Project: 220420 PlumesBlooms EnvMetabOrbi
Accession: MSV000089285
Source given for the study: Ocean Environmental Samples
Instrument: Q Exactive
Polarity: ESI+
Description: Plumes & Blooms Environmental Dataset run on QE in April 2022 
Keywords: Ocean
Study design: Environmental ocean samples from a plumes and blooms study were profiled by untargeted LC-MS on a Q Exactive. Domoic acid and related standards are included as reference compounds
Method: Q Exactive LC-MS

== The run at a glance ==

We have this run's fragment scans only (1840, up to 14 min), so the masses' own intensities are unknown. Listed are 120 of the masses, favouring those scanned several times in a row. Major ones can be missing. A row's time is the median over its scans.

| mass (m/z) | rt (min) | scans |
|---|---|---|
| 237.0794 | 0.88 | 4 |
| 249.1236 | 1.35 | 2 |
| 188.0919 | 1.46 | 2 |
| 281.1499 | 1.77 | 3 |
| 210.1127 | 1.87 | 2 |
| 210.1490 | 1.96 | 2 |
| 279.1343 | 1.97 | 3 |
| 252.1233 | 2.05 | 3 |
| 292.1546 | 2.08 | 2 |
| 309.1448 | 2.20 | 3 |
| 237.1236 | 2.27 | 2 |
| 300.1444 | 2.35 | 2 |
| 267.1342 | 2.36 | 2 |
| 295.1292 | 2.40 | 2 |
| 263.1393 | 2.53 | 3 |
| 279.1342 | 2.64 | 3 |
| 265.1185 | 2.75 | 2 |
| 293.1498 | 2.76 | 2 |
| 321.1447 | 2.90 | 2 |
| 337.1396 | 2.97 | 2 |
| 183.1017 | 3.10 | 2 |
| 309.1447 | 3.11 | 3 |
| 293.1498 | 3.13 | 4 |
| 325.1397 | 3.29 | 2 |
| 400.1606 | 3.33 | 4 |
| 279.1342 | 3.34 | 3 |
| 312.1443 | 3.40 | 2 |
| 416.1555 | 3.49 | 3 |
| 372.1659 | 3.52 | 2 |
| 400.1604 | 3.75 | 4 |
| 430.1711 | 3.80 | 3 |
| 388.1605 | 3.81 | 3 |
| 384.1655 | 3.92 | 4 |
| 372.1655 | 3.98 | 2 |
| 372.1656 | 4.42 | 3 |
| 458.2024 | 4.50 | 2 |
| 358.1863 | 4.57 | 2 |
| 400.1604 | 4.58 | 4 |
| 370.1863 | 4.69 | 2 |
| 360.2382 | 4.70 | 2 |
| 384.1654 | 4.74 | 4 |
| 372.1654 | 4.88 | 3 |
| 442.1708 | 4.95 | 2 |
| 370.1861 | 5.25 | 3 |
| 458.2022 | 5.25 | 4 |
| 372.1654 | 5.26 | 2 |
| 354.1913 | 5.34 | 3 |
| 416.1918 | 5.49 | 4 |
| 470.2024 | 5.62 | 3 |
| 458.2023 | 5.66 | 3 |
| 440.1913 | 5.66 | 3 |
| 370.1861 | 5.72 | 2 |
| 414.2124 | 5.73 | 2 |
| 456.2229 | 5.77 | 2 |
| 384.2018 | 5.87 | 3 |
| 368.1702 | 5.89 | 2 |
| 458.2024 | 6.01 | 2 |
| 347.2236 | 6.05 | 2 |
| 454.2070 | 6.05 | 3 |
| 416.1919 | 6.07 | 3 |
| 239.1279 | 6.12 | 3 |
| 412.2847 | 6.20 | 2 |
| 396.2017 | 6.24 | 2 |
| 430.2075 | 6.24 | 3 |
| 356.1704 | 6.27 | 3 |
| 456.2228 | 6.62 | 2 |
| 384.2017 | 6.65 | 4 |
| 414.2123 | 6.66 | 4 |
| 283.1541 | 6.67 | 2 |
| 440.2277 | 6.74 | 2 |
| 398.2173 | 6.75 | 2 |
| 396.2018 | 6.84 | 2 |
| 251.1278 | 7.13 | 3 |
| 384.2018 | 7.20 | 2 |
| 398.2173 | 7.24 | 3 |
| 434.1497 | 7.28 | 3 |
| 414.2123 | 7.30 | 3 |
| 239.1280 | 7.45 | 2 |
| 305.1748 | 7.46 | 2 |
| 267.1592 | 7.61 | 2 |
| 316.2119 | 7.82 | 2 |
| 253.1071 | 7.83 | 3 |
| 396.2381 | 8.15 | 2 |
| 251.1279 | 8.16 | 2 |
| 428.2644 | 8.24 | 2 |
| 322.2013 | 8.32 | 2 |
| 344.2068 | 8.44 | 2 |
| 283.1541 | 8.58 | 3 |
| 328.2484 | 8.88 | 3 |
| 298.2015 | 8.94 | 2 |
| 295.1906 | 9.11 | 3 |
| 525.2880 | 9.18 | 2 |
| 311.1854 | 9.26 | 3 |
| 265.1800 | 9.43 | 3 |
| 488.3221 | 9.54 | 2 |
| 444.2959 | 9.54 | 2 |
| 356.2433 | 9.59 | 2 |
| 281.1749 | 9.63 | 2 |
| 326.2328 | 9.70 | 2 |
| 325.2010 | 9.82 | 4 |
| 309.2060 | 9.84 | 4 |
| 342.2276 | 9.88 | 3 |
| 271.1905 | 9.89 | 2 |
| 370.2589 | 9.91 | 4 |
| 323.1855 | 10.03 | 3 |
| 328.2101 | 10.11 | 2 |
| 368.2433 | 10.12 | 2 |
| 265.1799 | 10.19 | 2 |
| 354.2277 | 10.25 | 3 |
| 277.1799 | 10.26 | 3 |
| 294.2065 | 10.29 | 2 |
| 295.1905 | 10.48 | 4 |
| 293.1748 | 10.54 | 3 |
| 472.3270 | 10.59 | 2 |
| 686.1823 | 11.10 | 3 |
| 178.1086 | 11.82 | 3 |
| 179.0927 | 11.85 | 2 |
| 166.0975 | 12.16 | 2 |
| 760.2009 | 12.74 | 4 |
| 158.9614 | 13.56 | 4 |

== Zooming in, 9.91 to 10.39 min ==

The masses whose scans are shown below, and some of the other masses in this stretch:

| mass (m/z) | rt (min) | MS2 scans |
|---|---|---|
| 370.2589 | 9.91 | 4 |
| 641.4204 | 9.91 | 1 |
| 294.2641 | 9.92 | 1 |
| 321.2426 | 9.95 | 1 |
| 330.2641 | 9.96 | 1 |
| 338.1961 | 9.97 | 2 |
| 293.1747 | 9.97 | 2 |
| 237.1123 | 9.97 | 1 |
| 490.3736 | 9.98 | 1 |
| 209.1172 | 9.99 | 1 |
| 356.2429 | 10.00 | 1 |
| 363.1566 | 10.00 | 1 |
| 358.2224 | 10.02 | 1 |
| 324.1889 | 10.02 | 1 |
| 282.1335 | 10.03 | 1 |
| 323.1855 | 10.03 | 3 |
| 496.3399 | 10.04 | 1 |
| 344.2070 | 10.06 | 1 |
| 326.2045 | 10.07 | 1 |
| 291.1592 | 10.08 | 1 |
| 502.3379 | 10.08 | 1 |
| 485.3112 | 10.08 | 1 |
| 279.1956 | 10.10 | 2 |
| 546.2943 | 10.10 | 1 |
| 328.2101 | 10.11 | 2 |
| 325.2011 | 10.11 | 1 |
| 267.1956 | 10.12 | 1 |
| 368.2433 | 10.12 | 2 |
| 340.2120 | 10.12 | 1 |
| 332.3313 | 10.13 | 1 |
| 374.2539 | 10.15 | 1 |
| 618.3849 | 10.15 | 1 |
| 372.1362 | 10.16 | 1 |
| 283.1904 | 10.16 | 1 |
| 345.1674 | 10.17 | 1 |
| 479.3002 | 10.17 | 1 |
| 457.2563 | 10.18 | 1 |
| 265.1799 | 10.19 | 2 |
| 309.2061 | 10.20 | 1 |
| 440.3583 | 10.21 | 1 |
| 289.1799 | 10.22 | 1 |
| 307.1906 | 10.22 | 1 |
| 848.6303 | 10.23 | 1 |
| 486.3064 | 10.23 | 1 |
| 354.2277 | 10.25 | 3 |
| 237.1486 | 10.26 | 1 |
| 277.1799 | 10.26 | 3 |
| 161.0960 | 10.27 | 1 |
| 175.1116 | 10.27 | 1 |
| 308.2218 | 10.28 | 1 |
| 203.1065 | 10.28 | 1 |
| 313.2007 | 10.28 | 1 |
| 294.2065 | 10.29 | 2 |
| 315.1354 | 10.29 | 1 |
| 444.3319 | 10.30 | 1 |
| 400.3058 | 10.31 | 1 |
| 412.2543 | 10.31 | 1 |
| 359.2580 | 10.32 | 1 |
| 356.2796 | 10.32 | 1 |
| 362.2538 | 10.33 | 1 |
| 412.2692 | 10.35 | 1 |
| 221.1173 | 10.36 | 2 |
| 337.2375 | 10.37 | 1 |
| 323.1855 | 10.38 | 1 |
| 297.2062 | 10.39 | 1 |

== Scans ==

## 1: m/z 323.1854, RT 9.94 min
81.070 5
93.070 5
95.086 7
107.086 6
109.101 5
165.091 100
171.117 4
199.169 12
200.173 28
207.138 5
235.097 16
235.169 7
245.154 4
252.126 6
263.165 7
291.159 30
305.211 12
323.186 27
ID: Ion formula C18H27O5+; adduct and structure open. (p = 0.99).
Peaks: 81.070 = C6H9+ | 93.070 = C7H9+ | 95.086 = C7H11+ | 107.086 = C8H11+ | 109.101 = C8H13+ | 165.091 = C10H13O2+ | 171.117 = C13H15+ | 199.169 = C12H23O2+ | 207.138 = C13H19O2+ | 235.097 = C13H15O4+ loss of C5H12O | 235.169 = C15H23O2+ loss of C3H4O3 | 245.154 = C16H21O2+ loss of C2H6O3 | 263.165 = C16H23O3+ loss of C2H4O2 | 291.159 = C17H23O4+ loss of CH4O | 323.186 = C18H27O5+ precursor

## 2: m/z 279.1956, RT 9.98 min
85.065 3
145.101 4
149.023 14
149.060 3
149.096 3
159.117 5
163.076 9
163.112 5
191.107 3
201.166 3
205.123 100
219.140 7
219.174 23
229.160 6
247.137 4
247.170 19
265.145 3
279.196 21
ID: Ion formula C17H27O3+; adduct and structure open. (p = 1.00).
Peaks: 145.101 = C11H13+ | 159.117 = C12H15+ | 163.076 = C10H11O2+ | 163.112 = C11H15O+ | 205.123 = C13H17O2+ loss of C4H10O | 219.174 = C15H23O+ loss of C2H4O2 | 229.160 = C16H21O+ | 247.170 = C16H23O2+ loss of CH4O | 279.196 = C17H27O3+ precursor

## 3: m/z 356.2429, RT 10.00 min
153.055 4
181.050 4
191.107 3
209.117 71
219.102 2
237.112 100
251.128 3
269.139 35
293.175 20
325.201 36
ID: C19H34NO5+; most likely C19H30O5 as [M+NH4]+. No structure assigned. A better scan would help confirm this. (p = 0.84).
Peaks: 209.117 = C12H17O3+ | 269.139 = C14H21O5+ loss of C5H13N | 293.175 = C17H25O4+ | 325.201 = C18H29O5+ loss of CH5N

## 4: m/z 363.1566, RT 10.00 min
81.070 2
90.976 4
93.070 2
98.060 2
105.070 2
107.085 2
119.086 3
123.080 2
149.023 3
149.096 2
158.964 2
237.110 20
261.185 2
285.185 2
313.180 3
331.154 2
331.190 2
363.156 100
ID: Best ion formula, uncertain: C18H28KO5+. This ion alone may not settle the call.

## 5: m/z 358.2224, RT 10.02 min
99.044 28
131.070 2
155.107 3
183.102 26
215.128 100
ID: Best ion formula, uncertain: C18H32NO6+. A better scan would help confirm this. (p = 0.89).
Peaks: 99.044 = C5H7O2+ | 183.102 = C10H15O3+ | 215.128 = C11H19O4+

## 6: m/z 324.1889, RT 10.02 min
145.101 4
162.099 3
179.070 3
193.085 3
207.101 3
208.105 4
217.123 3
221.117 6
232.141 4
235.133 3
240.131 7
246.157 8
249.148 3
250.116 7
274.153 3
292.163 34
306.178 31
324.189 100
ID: Best ion formula, uncertain: C18H27O5+. What was isolated is the M+1 isotope of that ion.

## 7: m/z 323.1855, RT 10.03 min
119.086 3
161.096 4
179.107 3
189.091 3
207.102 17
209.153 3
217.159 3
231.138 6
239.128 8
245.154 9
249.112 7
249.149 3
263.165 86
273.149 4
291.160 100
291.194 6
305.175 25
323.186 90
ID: Ion formula C18H27O5+; adduct and structure open. (p = 1.00).
Peaks: 207.102 = C12H15O3+ | 231.138 = C15H19O2+ loss of C3H8O3 | 239.128 = C13H19O4+ loss of C5H8O | 245.154 = C16H21O2+ loss of C2H6O3 | 249.112 = C14H17O4+ loss of C4H10O | 263.165 = C16H23O3+ loss of C2H4O2 | 291.160 = C17H23O4+ loss of CH4O | 305.175 = C18H25O4+ loss of H2O | 323.186 = C18H27O5+ precursor

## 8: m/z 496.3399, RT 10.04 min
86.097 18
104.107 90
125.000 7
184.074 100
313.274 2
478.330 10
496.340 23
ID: Lipid: LPC 16:0 (C24H50NO7P, [M+H]+).
Peaks: 86.097 = C5H12N+ | 104.107 = C5H14NO+ | 125.000 = C2H6O4P+ | 184.074 = C5H15NO4P+ | 478.330 = C24H49NO6P+ loss of H2O | 496.340 = C24H51NO7P+ precursor

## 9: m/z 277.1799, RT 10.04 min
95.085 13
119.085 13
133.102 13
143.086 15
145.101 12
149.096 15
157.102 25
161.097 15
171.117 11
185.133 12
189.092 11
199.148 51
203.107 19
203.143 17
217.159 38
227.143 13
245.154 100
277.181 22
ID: Level 3: related to the [M+H-H2O]+ ion of 12,15-dihydroxy-7-methyl-8-oxabicyclo[11.3.0]hexadeca-2,10-dien-9-one, CC1CCCC=CC2CC(O)CC2C(O)C=CC(=O)O1, with +CH2 (+14.0157 Da). That gives C17H25O3+. Treat the relationship as a lead only.
Peaks: 95.085 = C7H11+ | 119.085 = C9H11+ | 133.102 = C10H13+ | 143.086 = C11H11+ | 145.101 = C11H13+ | 157.102 = C12H13+ | 161.097 = C11H13O+ | 171.117 = C13H15+ | 185.133 = C14H17+ loss of C3H8O3 | 189.092 = C12H13O2+ loss of C5H12O | 199.148 = C15H19+ loss of C2H6O3 | 203.107 = C13H15O2+ loss of C4H10O | 203.143 = C14H19O+ loss of C3H6O2 | 217.159 = C15H21O+ loss of C2H4O2 | 227.143 = C16H19O+ | 245.154 = C16H21O2+ loss of CH4O | 277.181 = C17H25O3+ precursor

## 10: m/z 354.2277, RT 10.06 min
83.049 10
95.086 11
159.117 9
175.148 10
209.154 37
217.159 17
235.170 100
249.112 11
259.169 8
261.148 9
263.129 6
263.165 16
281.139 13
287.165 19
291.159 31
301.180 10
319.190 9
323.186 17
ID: C19H32NO5+; most likely C19H28O5 as [M+NH4]+. No structure assigned. (p = 0.97).
Peaks: 83.049 = C5H7O+ | 95.086 = C7H11+ | 159.117 = C12H15+ | 175.148 = C13H19+ | 209.154 = C13H21O2+ | 217.159 = C15H21O+ | 235.170 = C15H23O2+ | 259.169 = C17H23O2+ | 261.148 = C16H21O3+ | 263.165 = C16H23O3+ loss of C3H9NO2 | 281.139 = C15H21O5+ loss of C4H11N | 287.165 = C18H23O3+ | 291.159 = C17H23O4+ | 301.180 = C19H25O3+ loss of 2 H2O + NH3 | 319.190 = C19H27O4+ loss of H2O + NH3 | 323.186 = C18H27O5+ loss of CH5N

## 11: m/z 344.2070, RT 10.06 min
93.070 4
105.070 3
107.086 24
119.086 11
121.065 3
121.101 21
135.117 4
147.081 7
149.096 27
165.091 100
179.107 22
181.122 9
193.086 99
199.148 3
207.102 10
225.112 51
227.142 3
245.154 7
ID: C17H30NO6+; most likely C17H26O6 as [M+NH4]+. No structure assigned. (p = 0.98).
Peaks: 93.070 = C7H9+ | 107.086 = C8H11+ | 119.086 = C9H11+ | 121.101 = C9H13+ | 135.117 = C10H15+ | 147.081 = C10H11O+ | 149.096 = C10H13O+ | 165.091 = C10H13O2+ | 179.107 = C11H15O2+ | 181.122 = C11H17O2+ | 225.112 = C12H17O4+ | 245.154 = C16H21O2+

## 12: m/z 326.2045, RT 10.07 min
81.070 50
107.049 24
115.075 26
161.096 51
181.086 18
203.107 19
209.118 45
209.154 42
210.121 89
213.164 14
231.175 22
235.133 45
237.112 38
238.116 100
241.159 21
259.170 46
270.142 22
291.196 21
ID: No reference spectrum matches. Formula: undetermined. Losses from the precursor: C4H8 to 270.142. By mass alone: 115.075 C6H11O2+, 107.049 C7H7O+, 81.070 C6H9+.

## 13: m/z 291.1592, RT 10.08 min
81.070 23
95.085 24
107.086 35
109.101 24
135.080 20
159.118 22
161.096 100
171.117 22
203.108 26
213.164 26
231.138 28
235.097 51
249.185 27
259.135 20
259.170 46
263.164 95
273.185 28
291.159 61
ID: Ion formula C17H23O4+; adduct and structure open. (p = 0.96).
Peaks: 81.070 = C6H9+ | 95.085 = C7H11+ | 107.086 = C8H11+ | 109.101 = C8H13+ | 135.080 = C9H11O+ | 159.118 = C12H15+ | 161.096 = C11H13O+ | 171.117 = C13H15+ | 203.108 = C13H15O2+ loss of C4H8O2 | 213.164 = C16H21+ loss of CH2O4 | 231.138 = C15H19O2+ loss of C2H4O2 | 235.097 = C13H15O4+ loss of C4H8 | 263.164 = C16H23O3+ loss of CO | 291.159 = C17H23O4+ precursor

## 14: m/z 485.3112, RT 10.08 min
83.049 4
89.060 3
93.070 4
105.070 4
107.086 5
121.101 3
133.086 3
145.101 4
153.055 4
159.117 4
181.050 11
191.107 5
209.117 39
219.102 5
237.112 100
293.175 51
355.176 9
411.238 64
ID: C26H45O8+; most likely C26H44O8 as [M+H]+. No structure assigned. (p = 0.86).
Peaks: 107.086 = C8H11+ | 181.050 = C9H9O4+ | 191.107 = C12H15O2+ | 209.117 = C12H17O3+ | 219.102 = C13H15O3+ | 237.112 = C13H17O4+ | 293.175 = C17H25O4+ | 355.176 = C18H27O7+ | 411.238 = C22H35O7+ loss of C4H10O
Chance of each structure for C26H44O8 [M+H]+: tetrabutyl cyclohexane-1,2,4,5-tetracarboxylate, CCCCOC(=O)C1CC(C(=O)OCCCC)C(C(=O)OCCCC)CC1C(=O)OCCCC, p=0.20 | CC(C)COC(=O)C1CC(C(=O)OCC(C)C)C(C(=O)OCC(C)C)CC1C(=O)OCC(C)C, p=0.16 | tetrabutyl cyclohexane-1,1,2,2-tetracarboxylate, CCCCOC(=O)C1(C(=O)OCCCC)CCCCC1(C(=O)OCCCC)C(=O)OCCCC, p=0.04 | CC(C)COC(=O)C1(C(=O)OCC(C)C)CCCCC1(C(=O)OCC(C)C)C(=O)OCC(C)C, p=0.03 | something else, p=0.57

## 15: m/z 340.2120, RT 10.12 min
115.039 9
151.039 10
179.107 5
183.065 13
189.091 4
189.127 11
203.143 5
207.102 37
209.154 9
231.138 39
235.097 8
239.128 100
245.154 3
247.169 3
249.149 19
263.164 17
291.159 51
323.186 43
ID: C18H30NO5+; most likely C18H26O5 as [M+NH4]+. No structure assigned. (p = 0.99).
Peaks: 115.039 = C5H7O3+ | 151.039 = C8H7O3+ | 179.107 = C11H15O2+ | 183.065 = C9H11O4+ | 189.127 = C13H17O+ | 203.143 = C14H19O+ | 207.102 = C12H15O3+ | 209.154 = C13H21O2+ | 231.138 = C15H19O2+ | 239.128 = C13H19O4+ | 249.149 = C15H21O3+ loss of C3H9NO2 | 263.164 = C16H23O3+ loss of C2H7NO2 | 291.159 = C17H23O4+ | 323.186 = C18H27O5+ loss of NH3

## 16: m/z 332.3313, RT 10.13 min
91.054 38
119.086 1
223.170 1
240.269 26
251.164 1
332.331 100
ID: Benzyl-dimethyl-tetradecylammonium, CCCCCCCCCCCCCC[N+](C)(C)Cc1ccccc1 or a close isomer (C23H42N, [M]+). (p = 0.98). Likely class: Benzene and substituted derivatives.
Peaks: 91.054 = C7H7+ | 240.269 = C16H34N+ loss of C7H8 | 332.331 = C23H42N+ precursor

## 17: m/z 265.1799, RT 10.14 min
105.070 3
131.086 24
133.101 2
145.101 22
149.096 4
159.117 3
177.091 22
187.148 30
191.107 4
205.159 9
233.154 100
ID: Ion formula C16H25O3+; adduct and structure open. (p = 1.00).
Peaks: 131.086 = C10H11+ | 145.101 = C11H13+ | 177.091 = C11H13O2+ loss of C5H12O | 187.148 = C14H19+ loss of C2H6O3 | 205.159 = C14H21O+ loss of C2H4O2 | 233.154 = C15H21O2+ loss of CH4O

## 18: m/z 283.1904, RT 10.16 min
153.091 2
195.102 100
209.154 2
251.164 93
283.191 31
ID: C16H27O4+; most likely C16H26O4 as [M+H]+. No structure assigned. (p = 0.96).
Peaks: 195.102 = C11H15O3+ loss of C5H12O | 251.164 = C15H23O3+ loss of CH4O | 283.191 = C16H27O4+ precursor

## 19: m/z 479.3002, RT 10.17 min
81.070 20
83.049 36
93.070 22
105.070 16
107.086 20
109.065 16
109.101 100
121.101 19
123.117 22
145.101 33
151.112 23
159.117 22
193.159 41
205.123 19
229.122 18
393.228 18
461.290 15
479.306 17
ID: Ion formula C27H43O7+; adduct and structure open. (p = 1.00).
Peaks: 81.070 = C6H9+ | 83.049 = C5H7O+ | 93.070 = C7H9+ | 105.070 = C8H9+ | 107.086 = C8H11+ | 109.065 = C7H9O+ | 109.101 = C8H13+ | 121.101 = C9H13+ | 123.117 = C9H15+ | 145.101 = C11H13+ | 151.112 = C10H15O+ | 159.117 = C12H15+ | 193.159 = C13H21O+ | 205.123 = C13H17O2+ | 229.122 = C15H17O2+ | 393.228 = C22H33O6+ loss of C5H10O | 461.290 = C27H41O6+ loss of H2O | 479.306 = C27H43O7+ precursor

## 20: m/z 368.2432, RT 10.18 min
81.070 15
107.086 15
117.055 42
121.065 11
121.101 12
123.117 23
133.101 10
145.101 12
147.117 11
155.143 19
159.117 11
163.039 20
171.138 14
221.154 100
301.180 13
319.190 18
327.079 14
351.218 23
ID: C20H34NO5+; most likely C20H30O5 as [M+NH4]+. No structure assigned. (p = 0.97).
Peaks: 81.070 = C6H9+ | 107.086 = C8H11+ | 117.055 = C5H9O3+ | 121.065 = C8H9O+ | 121.101 = C9H13+ | 123.117 = C9H15+ | 133.101 = C10H13+ | 145.101 = C11H13+ | 147.117 = C11H15+ | 155.143 = C10H19O+ | 159.117 = C12H15+ | 163.039 = C9H7O3+ | 171.138 = C10H19O2+ | 221.154 = C14H21O2+ | 301.180 = C19H25O3+ | 319.190 = C19H27O4+

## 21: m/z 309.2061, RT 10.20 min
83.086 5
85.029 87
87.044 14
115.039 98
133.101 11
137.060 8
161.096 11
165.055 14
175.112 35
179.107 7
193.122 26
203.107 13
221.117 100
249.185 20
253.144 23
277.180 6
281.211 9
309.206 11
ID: Ion formula C18H29O4+; adduct and structure open. (p = 0.97).
Peaks: 83.086 = C6H11+ | 85.029 = C4H5O2+ | 87.044 = C4H7O2+ | 115.039 = C5H7O3+ | 133.101 = C10H13+ | 137.060 = C8H9O2+ | 161.096 = C11H13O+ | 165.055 = C9H9O3+ | 175.112 = C12H15O+ | 179.107 = C11H15O2+ | 193.122 = C12H17O2+ | 221.117 = C13H17O3+ loss of C5H12O | 249.185 = C16H25O2+ loss of C2H4O2 | 253.144 = C14H21O4+ loss of C4H8 | 277.180 = C17H25O3+ loss of CH4O | 281.211 = C17H29O3+ loss of CO | 309.206 = C18H29O4+ precursor

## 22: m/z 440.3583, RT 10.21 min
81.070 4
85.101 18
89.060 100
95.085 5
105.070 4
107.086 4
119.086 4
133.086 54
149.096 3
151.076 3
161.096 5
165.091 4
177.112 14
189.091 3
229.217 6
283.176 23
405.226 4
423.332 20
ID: C22H50NO7+; most likely C22H46O7 as [M+NH4]+. No structure assigned. (p = 0.98).
Peaks: 85.101 = C6H13+ | 89.060 = C4H9O2+ | 95.085 = C7H11+ | 133.086 = C6H13O3+ | 161.096 = C11H13O+ | 177.112 = C8H17O4+ | 229.217 = C14H29O2+ | 283.176 = C12H27O7+ | 423.332 = C22H47O7+ loss of NH3
Chance of each structure for C22H46O7 [M+NH4]+: CCCCCCCCCCOCCOCCOCCOCCOCCOCCO, p=0.44 | CC(C)CCCCCCCOCCOCCOCCOCCOCCOCCO, p=0.05 | something else, p=0.51

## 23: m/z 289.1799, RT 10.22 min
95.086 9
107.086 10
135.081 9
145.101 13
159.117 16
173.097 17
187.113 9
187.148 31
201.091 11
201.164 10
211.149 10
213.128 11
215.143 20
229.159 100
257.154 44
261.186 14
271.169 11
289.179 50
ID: Ion formula C18H25O3+; adduct and structure open. (p = 1.00).
Peaks: 95.086 = C7H11+ | 107.086 = C8H11+ | 135.081 = C9H11O+ | 145.101 = C11H13+ | 159.117 = C12H15+ | 173.097 = C12H13O+ | 187.113 = C13H15O+ | 187.148 = C14H19+ | 201.091 = C13H13O2+ loss of C5H12O | 201.164 = C15H21+ loss of C3H4O3 | 211.149 = C16H19+ loss of C2H6O3 | 213.128 = C15H17O+ loss of C3H8O2 | 215.143 = C15H19O+ loss of C3H6O2 | 229.159 = C16H21O+ loss of C2H4O2 | 257.154 = C17H21O2+ loss of CH4O | 261.186 = C17H25O2+ loss of CO | 271.169 = C18H23O2+ loss of H2O | 289.179 = C18H25O3+ precursor

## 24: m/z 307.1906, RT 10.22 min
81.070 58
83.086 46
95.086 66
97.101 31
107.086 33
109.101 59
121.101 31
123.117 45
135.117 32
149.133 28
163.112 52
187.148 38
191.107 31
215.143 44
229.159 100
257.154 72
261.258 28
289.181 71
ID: Ion formula C18H27O4+; adduct and structure open. (p = 1.00).
Peaks: 81.070 = C6H9+ | 83.086 = C6H11+ | 95.086 = C7H11+ | 97.101 = C7H13+ | 107.086 = C8H11+ | 109.101 = C8H13+ | 121.101 = C9H13+ | 123.117 = C9H15+ | 135.117 = C10H15+ | 149.133 = C11H17+ | 163.112 = C11H15O+ | 187.148 = C14H19+ | 191.107 = C12H15O2+ | 215.143 = C15H19O+ loss of C3H8O3 | 229.159 = C16H21O+ loss of C2H6O3 | 257.154 = C17H21O2+ | 289.181 = C18H25O3+ loss of H2O

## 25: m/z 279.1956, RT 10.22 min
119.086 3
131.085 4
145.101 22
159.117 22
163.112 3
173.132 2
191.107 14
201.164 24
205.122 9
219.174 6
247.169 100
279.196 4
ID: Ion formula C17H27O3+; adduct and structure open. (p = 1.00).
Peaks: 145.101 = C11H13+ | 159.117 = C12H15+ | 191.107 = C12H15O2+ loss of C5H12O | 201.164 = C15H21+ loss of C2H6O3 | 205.122 = C13H17O2+ loss of C4H10O | 219.174 = C15H23O+ loss of C2H4O2 | 247.169 = C16H23O2+ loss of CH4O | 279.196 = C17H27O3+ precursor

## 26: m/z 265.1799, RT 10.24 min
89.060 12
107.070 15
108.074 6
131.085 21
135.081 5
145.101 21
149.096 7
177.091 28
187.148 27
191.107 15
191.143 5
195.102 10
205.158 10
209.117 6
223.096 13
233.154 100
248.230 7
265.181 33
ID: Ion formula C16H25O3+; adduct and structure open. (p = 1.00).
Peaks: 107.070 = C4H11O3+ | 131.085 = C10H11+ | 135.081 = C9H11O+ | 145.101 = C11H13+ | 149.096 = C10H13O+ | 177.091 = C11H13O2+ loss of C5H12O | 187.148 = C14H19+ loss of C2H6O3 | 191.107 = C12H15O2+ loss of C4H10O | 191.143 = C13H19O+ loss of C3H6O2 | 195.102 = C11H15O3+ loss of C5H10 | 205.158 = C14H21O+ loss of C2H4O2 | 209.117 = C12H17O3+ loss of C4H8 | 233.154 = C15H21O2+ loss of CH4O | 265.181 = C16H25O3+ precursor

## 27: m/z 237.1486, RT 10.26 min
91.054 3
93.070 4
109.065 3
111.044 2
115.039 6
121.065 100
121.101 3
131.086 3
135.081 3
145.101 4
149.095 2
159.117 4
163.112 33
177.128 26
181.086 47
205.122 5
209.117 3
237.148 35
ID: Ion formula C14H21O3+; adduct and structure open. (p = 0.99).
Peaks: 93.070 = C7H9+ | 115.039 = C5H7O3+ | 121.065 = C8H9O+ | 145.101 = C11H13+ loss of C3H8O3 | 163.112 = C11H15O+ loss of C3H6O2 | 177.128 = C12H17O+ loss of C2H4O2 | 181.086 = C10H13O3+ loss of C4H8 | 205.122 = C13H17O2+ loss of CH4O | 237.148 = C14H21O3+ precursor

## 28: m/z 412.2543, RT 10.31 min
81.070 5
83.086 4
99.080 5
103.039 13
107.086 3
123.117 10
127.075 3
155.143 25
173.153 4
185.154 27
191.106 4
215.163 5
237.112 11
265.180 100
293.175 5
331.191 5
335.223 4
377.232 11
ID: Best ion formula, uncertain: C18H38NO9+. The call may need more than this one scan. (p = 0.63).
Peaks: 81.070 = C6H9+ | 99.080 = C6H11O+ | 103.039 = C4H7O3+ | 123.117 = C9H15+ | 155.143 = C10H19O+ | 185.154 = C11H21O2+ | 265.180 = C16H25O3+ | 293.175 = C17H25O4+

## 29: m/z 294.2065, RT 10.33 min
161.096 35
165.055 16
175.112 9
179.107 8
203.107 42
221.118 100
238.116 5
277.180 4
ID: Ion formula C17H28NO3+; adduct and structure open. (p = 1.00). Likely class: Benzene and substituted derivatives.
Peaks: 161.096 = C11H13O+ | 165.055 = C9H9O3+ | 175.112 = C12H15O+ | 179.107 = C11H15O2+ | 221.118 = C13H17O3+ loss of C4H11N

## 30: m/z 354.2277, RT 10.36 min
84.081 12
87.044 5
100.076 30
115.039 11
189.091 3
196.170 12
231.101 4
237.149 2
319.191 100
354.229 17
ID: Best ion formula, uncertain: C19H32NO5+. (p = 0.72).
Peaks: 87.044 = C4H7O2+ | 115.039 = C5H7O3+ | 196.170 = C12H22NO+ | 319.191 = C19H27O4+ loss of H2O + NH3 | 354.229 = C19H32NO5+ precursor

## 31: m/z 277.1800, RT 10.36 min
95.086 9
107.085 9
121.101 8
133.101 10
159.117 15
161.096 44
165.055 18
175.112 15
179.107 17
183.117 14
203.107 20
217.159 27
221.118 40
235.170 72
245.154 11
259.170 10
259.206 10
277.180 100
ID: Ion formula C17H25O3+; adduct and structure open. (p = 1.00).
Peaks: 95.086 = C7H11+ | 107.085 = C8H11+ | 121.101 = C9H13+ | 133.101 = C10H13+ | 159.117 = C12H15+ | 161.096 = C11H13O+ | 165.055 = C9H9O3+ | 175.112 = C12H15O+ | 179.107 = C11H15O2+ loss of C6H10O | 183.117 = C14H15+ | 203.107 = C13H15O2+ loss of C4H10O | 217.159 = C15H21O+ loss of C2H4O2 | 221.118 = C13H17O3+ loss of C4H8 | 235.170 = C15H23O2+ loss of C2H2O | 245.154 = C16H21O2+ loss of CH4O | 259.170 = C17H23O2+ loss of H2O | 277.180 = C17H25O3+ precursor

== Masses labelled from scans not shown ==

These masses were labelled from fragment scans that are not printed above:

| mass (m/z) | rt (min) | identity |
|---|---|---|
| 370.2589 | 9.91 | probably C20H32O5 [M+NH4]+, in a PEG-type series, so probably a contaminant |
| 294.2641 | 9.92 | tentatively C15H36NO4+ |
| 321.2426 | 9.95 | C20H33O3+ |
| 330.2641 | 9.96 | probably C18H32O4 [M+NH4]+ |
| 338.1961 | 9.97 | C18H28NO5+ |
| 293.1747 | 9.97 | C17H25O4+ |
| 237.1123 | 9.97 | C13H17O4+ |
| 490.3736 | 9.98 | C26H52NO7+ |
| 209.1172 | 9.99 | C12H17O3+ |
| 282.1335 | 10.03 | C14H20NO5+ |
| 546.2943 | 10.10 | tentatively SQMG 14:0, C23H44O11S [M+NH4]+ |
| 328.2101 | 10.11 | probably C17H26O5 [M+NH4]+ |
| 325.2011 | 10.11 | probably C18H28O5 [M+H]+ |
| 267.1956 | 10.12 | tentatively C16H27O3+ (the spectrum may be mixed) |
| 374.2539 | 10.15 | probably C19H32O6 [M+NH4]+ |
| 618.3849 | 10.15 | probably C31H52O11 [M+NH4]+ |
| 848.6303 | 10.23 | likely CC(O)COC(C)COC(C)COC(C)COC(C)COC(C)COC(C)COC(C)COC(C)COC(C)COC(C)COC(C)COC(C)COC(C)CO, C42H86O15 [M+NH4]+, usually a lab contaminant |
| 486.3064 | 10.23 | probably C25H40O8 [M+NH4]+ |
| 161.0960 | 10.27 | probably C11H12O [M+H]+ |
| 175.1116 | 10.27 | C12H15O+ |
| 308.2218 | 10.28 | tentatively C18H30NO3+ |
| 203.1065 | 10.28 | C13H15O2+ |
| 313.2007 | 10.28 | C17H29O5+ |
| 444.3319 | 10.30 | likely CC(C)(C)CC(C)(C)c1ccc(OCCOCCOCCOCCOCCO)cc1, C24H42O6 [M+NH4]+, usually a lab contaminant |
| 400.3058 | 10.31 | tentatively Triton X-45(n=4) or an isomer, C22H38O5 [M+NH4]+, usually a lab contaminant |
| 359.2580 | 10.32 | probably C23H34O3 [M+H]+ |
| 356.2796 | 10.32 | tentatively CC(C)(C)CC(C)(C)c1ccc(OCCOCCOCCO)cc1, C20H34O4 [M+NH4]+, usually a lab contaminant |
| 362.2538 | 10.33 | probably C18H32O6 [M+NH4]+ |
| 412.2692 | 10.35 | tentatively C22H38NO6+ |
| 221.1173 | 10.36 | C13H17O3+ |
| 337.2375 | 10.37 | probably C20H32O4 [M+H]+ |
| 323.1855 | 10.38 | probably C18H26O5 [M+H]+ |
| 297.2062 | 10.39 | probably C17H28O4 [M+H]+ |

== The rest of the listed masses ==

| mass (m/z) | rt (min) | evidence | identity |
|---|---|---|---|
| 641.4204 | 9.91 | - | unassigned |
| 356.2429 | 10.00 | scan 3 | probably C19H30O5 [M+NH4]+, in a PEG-type series, so probably a contaminant |
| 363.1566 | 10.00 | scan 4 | tentatively C18H28KO5+ |
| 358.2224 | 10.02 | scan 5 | tentatively C18H32NO6+ |
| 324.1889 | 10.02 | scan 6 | perhaps an isotope peak of C18H27O5+ |
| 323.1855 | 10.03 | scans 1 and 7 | C18H27O5+ |
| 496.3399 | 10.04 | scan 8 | LPC 16:0, C24H50NO7P [M+H]+ |
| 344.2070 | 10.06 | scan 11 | probably C17H26O6 [M+NH4]+ |
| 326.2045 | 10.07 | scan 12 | unassigned |
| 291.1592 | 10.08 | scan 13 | C17H23O4+ |
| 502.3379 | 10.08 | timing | probably [M+NH4]+ of the molecule that gives 485.3112 (C26H44O8) |
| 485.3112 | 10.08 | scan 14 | probably C26H44O8 [M+H]+ |
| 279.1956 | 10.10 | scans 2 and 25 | C17H27O3+ |
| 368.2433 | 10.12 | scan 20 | probably C20H30O5 [M+NH4]+ |
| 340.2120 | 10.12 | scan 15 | probably C18H26O5 [M+NH4]+ |
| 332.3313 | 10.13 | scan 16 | Benzyl-dimethyl-tetradecylammonium or an isomer, C23H42N [M]+, usually a lab contaminant |
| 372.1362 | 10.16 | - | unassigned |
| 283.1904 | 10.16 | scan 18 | probably C16H26O4 [M+H]+ |
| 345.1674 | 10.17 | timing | probably [M+Na]+ of the molecule that gives 340.2120 (C18H26O5) |
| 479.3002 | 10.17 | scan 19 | C27H43O7+ |
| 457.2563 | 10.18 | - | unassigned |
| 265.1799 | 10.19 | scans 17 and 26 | C16H25O3+ |
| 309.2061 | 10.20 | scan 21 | C18H29O4+ |
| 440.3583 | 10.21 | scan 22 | probably C22H46O7 [M+NH4]+ |
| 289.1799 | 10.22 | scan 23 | C18H25O3+ |
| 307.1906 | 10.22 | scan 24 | C18H27O4+ |
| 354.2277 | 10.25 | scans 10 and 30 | probably C19H28O5 [M+NH4]+ |
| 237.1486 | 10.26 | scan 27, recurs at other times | C14H21O3+ (perhaps background, or a peak's tail) |
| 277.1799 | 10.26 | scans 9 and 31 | C17H25O3+ |
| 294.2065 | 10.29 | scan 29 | C17H28NO3+ |
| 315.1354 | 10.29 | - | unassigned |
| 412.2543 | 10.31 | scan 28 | tentatively C18H38NO9+ |

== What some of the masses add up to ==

- At 10.08 min, 2 masses probably come from one molecule, C26H44O8: 485.3112 [M+H]+ and 502.3379 [M+NH4]+.
- At 10.12 min, 2 masses probably come from one molecule, C18H26O5: 340.2120 [M+NH4]+ and 345.1674 [M+Na]+.